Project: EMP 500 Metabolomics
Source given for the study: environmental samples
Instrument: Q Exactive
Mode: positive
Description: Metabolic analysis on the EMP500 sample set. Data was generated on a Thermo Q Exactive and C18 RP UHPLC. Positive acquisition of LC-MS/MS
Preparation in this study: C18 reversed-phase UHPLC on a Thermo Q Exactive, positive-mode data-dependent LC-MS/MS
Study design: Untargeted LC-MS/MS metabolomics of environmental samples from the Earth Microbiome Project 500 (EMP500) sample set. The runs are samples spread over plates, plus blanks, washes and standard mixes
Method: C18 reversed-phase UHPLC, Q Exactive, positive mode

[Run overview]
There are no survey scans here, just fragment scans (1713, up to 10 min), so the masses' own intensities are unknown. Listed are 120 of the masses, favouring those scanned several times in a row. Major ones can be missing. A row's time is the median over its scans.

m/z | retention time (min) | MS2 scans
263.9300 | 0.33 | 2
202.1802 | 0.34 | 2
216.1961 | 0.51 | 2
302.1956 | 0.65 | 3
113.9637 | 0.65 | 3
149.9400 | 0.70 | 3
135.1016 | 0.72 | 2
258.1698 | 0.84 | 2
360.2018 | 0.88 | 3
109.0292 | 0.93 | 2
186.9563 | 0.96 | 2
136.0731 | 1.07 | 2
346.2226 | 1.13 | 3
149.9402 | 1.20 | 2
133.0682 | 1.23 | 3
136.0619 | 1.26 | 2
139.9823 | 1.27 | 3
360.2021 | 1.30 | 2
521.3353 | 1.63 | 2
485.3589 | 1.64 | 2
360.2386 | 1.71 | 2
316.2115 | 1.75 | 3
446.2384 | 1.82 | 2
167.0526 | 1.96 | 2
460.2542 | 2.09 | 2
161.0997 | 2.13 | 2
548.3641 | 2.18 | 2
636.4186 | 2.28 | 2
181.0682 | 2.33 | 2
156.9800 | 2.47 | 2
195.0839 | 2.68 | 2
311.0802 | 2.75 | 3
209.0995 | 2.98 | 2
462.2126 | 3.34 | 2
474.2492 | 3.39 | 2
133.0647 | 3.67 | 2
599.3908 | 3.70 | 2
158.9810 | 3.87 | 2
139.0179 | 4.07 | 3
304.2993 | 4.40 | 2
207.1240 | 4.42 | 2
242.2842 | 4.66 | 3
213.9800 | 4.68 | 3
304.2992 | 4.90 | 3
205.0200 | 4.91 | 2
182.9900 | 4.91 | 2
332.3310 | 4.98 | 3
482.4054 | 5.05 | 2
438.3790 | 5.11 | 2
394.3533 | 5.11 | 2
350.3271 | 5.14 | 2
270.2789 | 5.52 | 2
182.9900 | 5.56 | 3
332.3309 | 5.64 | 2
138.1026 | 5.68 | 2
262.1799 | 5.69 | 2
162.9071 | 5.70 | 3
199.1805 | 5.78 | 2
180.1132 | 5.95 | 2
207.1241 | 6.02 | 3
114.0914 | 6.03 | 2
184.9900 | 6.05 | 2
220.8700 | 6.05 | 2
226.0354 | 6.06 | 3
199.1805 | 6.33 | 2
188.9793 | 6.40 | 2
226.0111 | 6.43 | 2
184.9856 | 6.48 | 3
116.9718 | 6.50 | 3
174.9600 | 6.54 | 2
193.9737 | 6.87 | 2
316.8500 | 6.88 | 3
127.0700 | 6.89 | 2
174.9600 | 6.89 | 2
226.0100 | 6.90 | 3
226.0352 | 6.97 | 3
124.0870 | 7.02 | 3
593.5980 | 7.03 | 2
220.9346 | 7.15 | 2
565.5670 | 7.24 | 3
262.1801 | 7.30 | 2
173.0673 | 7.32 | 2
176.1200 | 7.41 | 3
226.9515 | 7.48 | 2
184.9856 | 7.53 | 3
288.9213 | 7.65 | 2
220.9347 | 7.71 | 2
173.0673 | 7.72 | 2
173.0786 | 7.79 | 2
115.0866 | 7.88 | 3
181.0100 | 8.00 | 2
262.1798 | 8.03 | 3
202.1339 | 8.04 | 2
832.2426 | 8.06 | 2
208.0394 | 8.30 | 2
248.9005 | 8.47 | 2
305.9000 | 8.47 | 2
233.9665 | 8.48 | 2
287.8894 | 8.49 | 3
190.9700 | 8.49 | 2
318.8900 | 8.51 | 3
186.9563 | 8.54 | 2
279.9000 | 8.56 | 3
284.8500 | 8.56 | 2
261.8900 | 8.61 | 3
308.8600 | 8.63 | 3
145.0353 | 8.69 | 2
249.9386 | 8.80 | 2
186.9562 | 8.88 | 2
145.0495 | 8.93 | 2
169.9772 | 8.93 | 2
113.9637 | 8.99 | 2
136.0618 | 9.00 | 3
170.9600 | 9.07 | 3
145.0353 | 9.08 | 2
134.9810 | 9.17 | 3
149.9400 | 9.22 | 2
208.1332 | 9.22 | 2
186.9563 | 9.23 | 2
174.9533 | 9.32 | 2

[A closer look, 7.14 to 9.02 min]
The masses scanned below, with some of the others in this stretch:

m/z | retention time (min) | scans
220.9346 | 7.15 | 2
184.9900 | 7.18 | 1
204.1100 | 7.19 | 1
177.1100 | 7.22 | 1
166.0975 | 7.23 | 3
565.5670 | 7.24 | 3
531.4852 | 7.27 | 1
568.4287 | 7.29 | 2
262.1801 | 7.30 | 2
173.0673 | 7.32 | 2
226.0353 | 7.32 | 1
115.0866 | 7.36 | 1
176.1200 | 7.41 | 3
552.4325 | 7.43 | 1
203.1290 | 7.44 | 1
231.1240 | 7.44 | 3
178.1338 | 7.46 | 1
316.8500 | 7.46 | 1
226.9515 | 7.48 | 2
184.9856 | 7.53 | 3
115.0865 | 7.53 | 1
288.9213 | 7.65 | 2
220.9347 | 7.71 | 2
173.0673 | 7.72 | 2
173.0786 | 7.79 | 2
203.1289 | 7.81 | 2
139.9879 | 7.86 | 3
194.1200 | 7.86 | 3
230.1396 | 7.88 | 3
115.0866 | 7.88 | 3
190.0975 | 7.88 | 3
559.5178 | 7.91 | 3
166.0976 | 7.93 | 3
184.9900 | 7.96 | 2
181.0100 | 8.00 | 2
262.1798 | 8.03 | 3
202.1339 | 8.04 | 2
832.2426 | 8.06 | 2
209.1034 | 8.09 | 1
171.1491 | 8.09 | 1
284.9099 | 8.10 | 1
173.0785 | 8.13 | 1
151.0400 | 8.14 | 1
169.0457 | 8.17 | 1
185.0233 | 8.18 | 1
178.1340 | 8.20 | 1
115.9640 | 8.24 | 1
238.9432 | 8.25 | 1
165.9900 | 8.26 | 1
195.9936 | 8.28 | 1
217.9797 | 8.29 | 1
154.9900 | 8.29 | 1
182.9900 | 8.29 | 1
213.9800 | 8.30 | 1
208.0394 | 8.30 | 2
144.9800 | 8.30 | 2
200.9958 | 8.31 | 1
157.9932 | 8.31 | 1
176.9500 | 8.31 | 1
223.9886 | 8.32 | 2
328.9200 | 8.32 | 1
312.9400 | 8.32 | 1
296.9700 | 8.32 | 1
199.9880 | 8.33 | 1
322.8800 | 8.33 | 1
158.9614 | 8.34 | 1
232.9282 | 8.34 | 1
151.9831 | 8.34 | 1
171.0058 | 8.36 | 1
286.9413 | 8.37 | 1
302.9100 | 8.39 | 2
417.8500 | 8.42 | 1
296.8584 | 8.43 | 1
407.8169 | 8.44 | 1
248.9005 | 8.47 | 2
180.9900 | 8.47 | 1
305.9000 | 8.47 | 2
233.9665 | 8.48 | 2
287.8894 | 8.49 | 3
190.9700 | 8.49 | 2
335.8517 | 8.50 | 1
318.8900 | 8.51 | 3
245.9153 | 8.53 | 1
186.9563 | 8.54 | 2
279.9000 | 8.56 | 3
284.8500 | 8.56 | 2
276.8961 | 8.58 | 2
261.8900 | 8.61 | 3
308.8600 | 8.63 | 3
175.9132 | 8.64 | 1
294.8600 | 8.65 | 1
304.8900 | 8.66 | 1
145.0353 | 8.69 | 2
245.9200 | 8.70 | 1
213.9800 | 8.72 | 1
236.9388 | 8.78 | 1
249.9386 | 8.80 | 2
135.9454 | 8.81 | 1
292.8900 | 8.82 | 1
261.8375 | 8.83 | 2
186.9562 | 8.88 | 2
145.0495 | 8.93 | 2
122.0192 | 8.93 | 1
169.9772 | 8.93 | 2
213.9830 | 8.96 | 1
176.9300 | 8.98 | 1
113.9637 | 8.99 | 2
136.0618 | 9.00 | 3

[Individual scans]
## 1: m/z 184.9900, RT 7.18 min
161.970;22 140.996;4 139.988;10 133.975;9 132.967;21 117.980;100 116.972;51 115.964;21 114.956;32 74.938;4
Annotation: Reads as inorganic or metal-containing ion. Confidence 0.80.

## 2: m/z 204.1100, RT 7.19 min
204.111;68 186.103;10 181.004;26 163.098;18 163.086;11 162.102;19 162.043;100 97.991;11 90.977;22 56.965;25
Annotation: Formula: undetermined. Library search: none.

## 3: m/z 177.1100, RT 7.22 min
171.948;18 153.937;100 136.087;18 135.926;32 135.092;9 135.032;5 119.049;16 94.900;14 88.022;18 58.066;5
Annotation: Formula: undetermined. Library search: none.

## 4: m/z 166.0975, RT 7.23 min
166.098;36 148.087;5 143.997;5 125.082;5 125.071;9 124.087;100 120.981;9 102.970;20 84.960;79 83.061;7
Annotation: Best ion formula, uncertain: C8H12N3O+. Confidence 0.68.
Structure candidates for C8H11N3O [M+H]+, most likely first:
- N-(4,6-dimethylpyrimidin-2-yl)acetamide, CC(=O)Nc1nc(C)cc(C)n1, p=4%
- 1-(4,6-dimethyl-1,3,5-triazin-2-yl)propan-2-one, CC(=O)Cc1nc(C)nc(C)n1, p=3%
- N-(2,6-dimethylpyrimidin-4-yl)acetamide, CC(=O)Nc1cc(C)nc(C)n1 (in silico), p=3%
- none of these, p=90%
Peak assignments:
- 83.061 = C4H7N2+
- 124.087 = C6H10N3+
- 125.071 = C6H9N2O+
- 148.087 = C8H10N3+
- 166.098 = C8H12N3O+ (precursor)

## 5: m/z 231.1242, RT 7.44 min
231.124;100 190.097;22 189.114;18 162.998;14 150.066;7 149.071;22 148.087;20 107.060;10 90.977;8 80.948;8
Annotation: The ion is C12H15N4O+. Confidence 0.99.
Peak assignments:
- 107.060 = C6H7N2+
- 148.087 = C8H10N3+
- 149.071 = C8H9N2O+
- 150.066 = C7H8N3O+
- 189.114 = C10H13N4+
- 190.097 = C10H12N3O+
- 231.124 = C12H15N4O+ (precursor)

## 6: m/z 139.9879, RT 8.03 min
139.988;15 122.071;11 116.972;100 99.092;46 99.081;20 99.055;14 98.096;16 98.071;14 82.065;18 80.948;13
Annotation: Formula: undetermined. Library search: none.

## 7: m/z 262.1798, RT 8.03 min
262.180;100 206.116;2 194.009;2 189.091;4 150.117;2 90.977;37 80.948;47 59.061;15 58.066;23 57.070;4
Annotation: The ion is C16H24NO2+. A better scan would help confirm this.

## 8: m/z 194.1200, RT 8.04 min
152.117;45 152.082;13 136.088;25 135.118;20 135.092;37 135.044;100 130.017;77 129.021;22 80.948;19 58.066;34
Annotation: Fragments with one fitting formula: 58.066 C3H8N+. Formula: undetermined. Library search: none.

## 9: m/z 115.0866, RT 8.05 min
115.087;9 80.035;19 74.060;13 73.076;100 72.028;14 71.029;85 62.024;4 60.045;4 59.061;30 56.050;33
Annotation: Ion C5H11N2O+, likely [M+H]+ of C5H10N2O; structure open. Confidence 0.89.
Structure candidates for C5H10N2O [M+H]+, most likely first:
- N-(1-aminopropylidene)acetamide, CCC(N)=NC(C)=O, p=10%
- N-ethanimidoyl-N-methylacetamide, CC(=N)N(C)C(C)=O, p=5%
- none of these, p=85%
Peak assignments:
- 56.050 = C3H6N+
- 59.061 = C2H7N2+
- 73.076 = C3H9N2+
- 74.060 = C3H8NO+
- 115.087 = C5H11N2O+ (precursor)

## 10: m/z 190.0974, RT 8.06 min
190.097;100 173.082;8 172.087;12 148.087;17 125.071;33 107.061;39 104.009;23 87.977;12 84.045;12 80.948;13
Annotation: Best ion formula, uncertain: C10H12N3O+. Confidence 0.66.
Structure candidates for C10H11N3O [M+H]+, most likely first:
- Cc1cc(C)n2c(=O)cc(C)nc2n1 (in silico), p=11%
- none of these, p=89%
Peak assignments:
- 84.045 = C4H6NO+
- 107.061 = C6H7N2+
- 125.071 = C6H9N2O+
- 148.087 = C8H10N3+
- 172.087 = C10H10N3+
- 190.097 = C10H12N3O+ (precursor)

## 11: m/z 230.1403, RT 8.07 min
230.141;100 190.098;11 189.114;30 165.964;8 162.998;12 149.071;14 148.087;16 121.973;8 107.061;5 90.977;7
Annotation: Best ion formula, uncertain: C12H16N5+.

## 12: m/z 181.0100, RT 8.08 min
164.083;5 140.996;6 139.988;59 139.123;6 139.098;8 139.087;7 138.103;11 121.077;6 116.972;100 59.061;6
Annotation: Reads as inorganic or metal-containing ion. A better scan would help confirm this. Confidence 0.78.

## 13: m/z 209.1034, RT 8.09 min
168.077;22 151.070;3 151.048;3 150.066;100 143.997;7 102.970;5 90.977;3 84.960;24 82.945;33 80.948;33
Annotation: Best ion formula, uncertain: C9H13N4O2+. A better scan would help confirm this. Confidence 0.75.
Peak assignments:
- 150.066 = C7H8N3O+
- 168.077 = C7H10N3O2+

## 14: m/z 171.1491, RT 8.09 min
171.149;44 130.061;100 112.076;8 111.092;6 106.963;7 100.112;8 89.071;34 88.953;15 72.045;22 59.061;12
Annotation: Ion C9H19N2O+, likely [M+H]+ of C9H18N2O; structure open. Much of the strong signal is not assigned to this ion.

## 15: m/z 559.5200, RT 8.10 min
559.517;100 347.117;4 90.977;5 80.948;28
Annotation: Reads as inorganic or metal-containing ion. A better scan would help confirm this. Confidence 0.77.

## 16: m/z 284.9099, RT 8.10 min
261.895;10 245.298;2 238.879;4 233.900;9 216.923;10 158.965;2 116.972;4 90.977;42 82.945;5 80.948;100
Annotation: Reads as inorganic or metal-containing ion. Confidence 0.80.

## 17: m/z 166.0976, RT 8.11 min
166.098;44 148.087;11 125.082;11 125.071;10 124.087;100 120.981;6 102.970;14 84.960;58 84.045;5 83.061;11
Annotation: Best ion formula, uncertain: C8H12N3O+. Confidence 0.68.
Structure candidates for C8H11N3O [M+H]+, most likely first:
- N-(4,6-dimethylpyrimidin-2-yl)acetamide, CC(=O)Nc1nc(C)cc(C)n1, p=4%
- 1-(4,6-dimethyl-1,3,5-triazin-2-yl)propan-2-one, CC(=O)Cc1nc(C)nc(C)n1, p=3%
- N-(2,6-dimethylpyrimidin-4-yl)acetamide, CC(=O)Nc1cc(C)nc(C)n1 (in silico), p=3%
- none of these, p=90%
Peak assignments:
- 83.061 = C4H7N2+
- 84.045 = C4H6NO+
- 124.087 = C6H10N3+
- 125.071 = C6H9N2O+
- 148.087 = C8H10N3+
- 166.098 = C8H12N3O+ (precursor)

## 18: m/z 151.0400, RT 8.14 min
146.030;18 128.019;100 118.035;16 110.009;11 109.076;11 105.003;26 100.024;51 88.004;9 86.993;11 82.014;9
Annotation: Formula: undetermined. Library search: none.

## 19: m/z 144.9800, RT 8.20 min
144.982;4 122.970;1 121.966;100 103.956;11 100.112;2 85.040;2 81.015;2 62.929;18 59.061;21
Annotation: Reads as inorganic or metal-containing ion. A better scan would help confirm this. Confidence 0.78.

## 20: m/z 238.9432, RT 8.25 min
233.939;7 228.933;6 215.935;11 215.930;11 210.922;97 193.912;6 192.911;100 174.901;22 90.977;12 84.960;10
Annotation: Reads as inorganic or metal-containing ion. Confidence 0.80.

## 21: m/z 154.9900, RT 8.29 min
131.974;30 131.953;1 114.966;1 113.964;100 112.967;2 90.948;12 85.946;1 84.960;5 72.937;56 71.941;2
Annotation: Reads as inorganic or metal-containing ion. Confidence 0.80.

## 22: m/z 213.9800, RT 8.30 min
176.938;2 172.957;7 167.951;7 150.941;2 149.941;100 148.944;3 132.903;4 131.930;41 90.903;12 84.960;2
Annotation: Reads as inorganic or metal-containing ion. Confidence 0.80.

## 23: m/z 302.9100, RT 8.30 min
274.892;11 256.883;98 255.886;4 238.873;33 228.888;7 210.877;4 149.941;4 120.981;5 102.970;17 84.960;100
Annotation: Reads as inorganic or metal-containing ion. Confidence 0.80.

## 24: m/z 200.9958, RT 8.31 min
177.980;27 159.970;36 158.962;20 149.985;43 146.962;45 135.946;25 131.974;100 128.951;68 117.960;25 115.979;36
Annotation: Reads as inorganic or metal-containing ion. Confidence 0.80.

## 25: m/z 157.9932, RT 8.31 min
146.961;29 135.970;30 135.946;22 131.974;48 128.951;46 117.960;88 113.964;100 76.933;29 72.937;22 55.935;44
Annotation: Reads as inorganic or metal-containing ion. Confidence 0.80.

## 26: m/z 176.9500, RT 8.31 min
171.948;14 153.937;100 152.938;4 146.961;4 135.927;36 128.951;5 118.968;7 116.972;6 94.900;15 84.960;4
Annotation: Reads as inorganic or metal-containing ion. Confidence 0.80.

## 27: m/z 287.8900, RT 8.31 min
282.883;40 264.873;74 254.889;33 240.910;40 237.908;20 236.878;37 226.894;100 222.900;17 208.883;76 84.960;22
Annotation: Reads as inorganic or metal-containing ion. Confidence 0.80.

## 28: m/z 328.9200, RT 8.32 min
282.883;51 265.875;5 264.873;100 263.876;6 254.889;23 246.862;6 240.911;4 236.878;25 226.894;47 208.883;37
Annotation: Reads as inorganic or metal-containing ion. Confidence 0.80.

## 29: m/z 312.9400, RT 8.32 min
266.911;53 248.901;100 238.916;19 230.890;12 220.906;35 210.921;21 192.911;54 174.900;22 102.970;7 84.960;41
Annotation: Reads as inorganic or metal-containing ion. Confidence 0.80.

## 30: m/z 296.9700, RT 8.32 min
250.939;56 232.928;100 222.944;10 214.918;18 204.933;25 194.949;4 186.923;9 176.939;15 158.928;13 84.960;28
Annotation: Reads as inorganic or metal-containing ion. Confidence 0.80.

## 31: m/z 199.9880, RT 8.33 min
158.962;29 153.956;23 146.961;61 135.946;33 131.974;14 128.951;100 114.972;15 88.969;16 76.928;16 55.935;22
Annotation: Reads as inorganic or metal-containing ion. Confidence 0.80.

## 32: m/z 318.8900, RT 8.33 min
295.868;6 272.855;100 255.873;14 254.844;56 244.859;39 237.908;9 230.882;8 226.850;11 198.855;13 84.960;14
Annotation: Reads as inorganic or metal-containing ion. Confidence 0.80.

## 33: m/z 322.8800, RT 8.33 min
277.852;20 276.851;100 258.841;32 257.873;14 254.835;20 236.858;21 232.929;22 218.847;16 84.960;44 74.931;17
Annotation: Reads as inorganic or metal-containing ion. Confidence 0.80.

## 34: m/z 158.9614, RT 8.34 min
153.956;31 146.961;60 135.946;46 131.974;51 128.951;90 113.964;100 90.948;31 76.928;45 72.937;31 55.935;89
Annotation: Reads as salt cluster ion. Confidence 0.80.

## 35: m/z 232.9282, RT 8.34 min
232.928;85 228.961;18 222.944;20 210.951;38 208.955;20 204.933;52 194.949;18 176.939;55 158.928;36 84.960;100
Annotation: Reads as inorganic or metal-containing ion. Confidence 0.80.

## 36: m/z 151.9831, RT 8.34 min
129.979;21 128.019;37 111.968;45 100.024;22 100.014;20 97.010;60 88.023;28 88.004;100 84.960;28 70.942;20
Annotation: Reads as inorganic or metal-containing ion. A better scan would help confirm this. Confidence 0.78.

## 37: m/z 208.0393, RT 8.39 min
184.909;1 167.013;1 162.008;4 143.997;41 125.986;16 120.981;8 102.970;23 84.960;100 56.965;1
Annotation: Reads as calcium adduct ion (CaC7H10N3O2+). Confidence 0.80.

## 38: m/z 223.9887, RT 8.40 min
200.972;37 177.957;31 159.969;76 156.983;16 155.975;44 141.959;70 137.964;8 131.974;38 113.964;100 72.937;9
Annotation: Reads as inorganic or metal-containing ion. Confidence 0.80.

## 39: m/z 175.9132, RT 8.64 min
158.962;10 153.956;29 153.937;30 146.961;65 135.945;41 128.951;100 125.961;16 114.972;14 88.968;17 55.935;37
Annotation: Reads as inorganic or metal-containing ion. Confidence 0.80.

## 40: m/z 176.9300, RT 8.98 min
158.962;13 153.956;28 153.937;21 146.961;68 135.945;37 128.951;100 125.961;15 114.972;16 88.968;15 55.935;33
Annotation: Reads as inorganic or metal-containing ion. Confidence 0.65.

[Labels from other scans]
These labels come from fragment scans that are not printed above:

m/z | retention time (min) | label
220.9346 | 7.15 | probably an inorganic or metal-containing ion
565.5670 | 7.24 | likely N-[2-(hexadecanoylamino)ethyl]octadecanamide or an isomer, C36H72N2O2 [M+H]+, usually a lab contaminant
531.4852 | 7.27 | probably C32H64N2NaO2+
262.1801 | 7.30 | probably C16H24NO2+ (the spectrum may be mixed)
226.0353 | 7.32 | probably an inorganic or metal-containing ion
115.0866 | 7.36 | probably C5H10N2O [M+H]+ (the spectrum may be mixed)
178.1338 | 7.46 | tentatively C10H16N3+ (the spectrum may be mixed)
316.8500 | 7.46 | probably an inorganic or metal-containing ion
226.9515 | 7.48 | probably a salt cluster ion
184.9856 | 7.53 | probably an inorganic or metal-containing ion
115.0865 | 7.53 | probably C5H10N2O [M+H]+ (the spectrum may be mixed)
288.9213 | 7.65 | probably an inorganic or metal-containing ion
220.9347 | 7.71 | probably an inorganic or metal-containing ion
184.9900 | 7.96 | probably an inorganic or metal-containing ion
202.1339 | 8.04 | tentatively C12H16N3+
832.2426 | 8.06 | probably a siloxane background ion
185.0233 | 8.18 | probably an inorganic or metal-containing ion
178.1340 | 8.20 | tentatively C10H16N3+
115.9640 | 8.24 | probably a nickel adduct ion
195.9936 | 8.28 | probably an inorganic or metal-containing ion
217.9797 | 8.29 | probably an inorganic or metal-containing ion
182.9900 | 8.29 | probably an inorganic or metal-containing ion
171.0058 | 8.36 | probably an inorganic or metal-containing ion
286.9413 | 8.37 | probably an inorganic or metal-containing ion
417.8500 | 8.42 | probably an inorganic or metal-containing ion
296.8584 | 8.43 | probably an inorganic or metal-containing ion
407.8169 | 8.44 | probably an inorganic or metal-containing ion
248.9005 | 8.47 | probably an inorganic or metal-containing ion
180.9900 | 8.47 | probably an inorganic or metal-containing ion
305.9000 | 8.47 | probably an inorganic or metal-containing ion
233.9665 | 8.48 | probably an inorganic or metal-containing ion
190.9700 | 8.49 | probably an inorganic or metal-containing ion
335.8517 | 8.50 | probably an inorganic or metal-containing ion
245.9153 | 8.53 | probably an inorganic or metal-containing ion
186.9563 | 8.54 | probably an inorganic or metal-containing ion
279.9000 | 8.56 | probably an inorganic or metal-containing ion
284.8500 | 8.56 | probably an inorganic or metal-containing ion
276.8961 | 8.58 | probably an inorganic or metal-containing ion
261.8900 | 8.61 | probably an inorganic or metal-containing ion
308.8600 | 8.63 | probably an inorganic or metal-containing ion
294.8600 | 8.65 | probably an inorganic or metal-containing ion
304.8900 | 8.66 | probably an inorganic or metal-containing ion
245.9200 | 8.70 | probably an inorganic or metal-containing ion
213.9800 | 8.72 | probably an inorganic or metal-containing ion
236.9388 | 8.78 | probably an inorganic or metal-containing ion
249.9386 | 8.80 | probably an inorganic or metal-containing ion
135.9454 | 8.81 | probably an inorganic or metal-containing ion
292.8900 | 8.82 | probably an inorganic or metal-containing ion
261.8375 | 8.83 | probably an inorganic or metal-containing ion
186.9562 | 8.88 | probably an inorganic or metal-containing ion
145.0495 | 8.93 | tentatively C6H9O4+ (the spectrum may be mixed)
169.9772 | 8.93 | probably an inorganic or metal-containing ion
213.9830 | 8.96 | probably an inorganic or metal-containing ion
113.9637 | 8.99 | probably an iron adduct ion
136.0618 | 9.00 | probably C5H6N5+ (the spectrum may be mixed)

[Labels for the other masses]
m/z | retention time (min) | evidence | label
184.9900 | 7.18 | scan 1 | probably an inorganic or metal-containing ion
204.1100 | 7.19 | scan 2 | unknown
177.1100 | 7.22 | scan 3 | unknown
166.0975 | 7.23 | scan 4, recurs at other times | tentatively C8H12N3O+ (perhaps background, or a peak's tail)
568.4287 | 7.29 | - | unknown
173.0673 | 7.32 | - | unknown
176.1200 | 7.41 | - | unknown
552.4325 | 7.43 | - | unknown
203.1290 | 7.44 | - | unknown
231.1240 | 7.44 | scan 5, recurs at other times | C12H15N4O+ (perhaps background, or a peak's tail)
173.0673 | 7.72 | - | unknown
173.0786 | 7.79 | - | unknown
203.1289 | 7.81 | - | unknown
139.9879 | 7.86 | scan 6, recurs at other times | unknown (perhaps background, or a peak's tail)
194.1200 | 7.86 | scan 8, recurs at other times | unknown (perhaps background, or a peak's tail)
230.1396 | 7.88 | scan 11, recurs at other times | tentatively C12H16N5+ (perhaps background, or a peak's tail)
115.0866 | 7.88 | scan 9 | probably C5H10N2O [M+H]+
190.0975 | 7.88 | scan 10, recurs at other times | tentatively C10H12N3O+ (perhaps background, or a peak's tail)
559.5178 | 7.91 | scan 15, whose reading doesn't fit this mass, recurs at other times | unknown (perhaps background, or a peak's tail)
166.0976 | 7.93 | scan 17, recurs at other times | tentatively C8H12N3O+ (perhaps background, or a peak's tail)
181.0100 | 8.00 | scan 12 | probably an inorganic or metal-containing ion
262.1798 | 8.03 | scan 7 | probably C16H24NO2+
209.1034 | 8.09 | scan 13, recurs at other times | tentatively C9H13N4O2+ (perhaps background, or a peak's tail)
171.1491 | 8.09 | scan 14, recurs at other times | probably C9H18N2O [M+H]+ (the spectrum may be mixed) (perhaps background, or a peak's tail)
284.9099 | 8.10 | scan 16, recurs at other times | probably an inorganic or metal-containing ion (perhaps background, or a peak's tail)
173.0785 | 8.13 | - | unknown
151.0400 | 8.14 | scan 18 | unknown
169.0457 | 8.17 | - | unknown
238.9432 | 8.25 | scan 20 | probably an inorganic or metal-containing ion
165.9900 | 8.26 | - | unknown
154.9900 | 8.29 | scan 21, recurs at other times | probably an inorganic or metal-containing ion (perhaps background, or a peak's tail)
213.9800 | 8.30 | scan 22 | probably an inorganic or metal-containing ion
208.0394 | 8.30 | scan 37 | probably a calcium adduct ion
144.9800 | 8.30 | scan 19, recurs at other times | probably an inorganic or metal-containing ion (perhaps background, or a peak's tail)
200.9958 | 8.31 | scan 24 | probably an inorganic or metal-containing ion
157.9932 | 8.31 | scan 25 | probably an inorganic or metal-containing ion
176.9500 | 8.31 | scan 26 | probably an inorganic or metal-containing ion
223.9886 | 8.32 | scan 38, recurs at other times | probably an inorganic or metal-containing ion (perhaps background, or a peak's tail)
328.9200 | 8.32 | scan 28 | probably an inorganic or metal-containing ion
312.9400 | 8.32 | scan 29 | probably an inorganic or metal-containing ion
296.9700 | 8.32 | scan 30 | probably an inorganic or metal-containing ion
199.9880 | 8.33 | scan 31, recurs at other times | probably an inorganic or metal-containing ion (perhaps background, or a peak's tail)
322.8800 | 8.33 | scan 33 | probably an inorganic or metal-containing ion
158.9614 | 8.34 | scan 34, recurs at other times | probably a salt cluster ion (perhaps background, or a peak's tail)
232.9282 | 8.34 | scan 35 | probably an inorganic or metal-containing ion
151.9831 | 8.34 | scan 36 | probably an inorganic or metal-containing ion
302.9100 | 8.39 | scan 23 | probably an inorganic or metal-containing ion
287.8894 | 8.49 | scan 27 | probably an inorganic or metal-containing ion
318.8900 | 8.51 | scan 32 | probably an inorganic or metal-containing ion
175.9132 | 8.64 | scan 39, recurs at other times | probably an inorganic or metal-containing ion (perhaps background, or a peak's tail)
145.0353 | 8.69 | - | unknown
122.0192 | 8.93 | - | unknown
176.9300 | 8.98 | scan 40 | probably an inorganic or metal-containing ion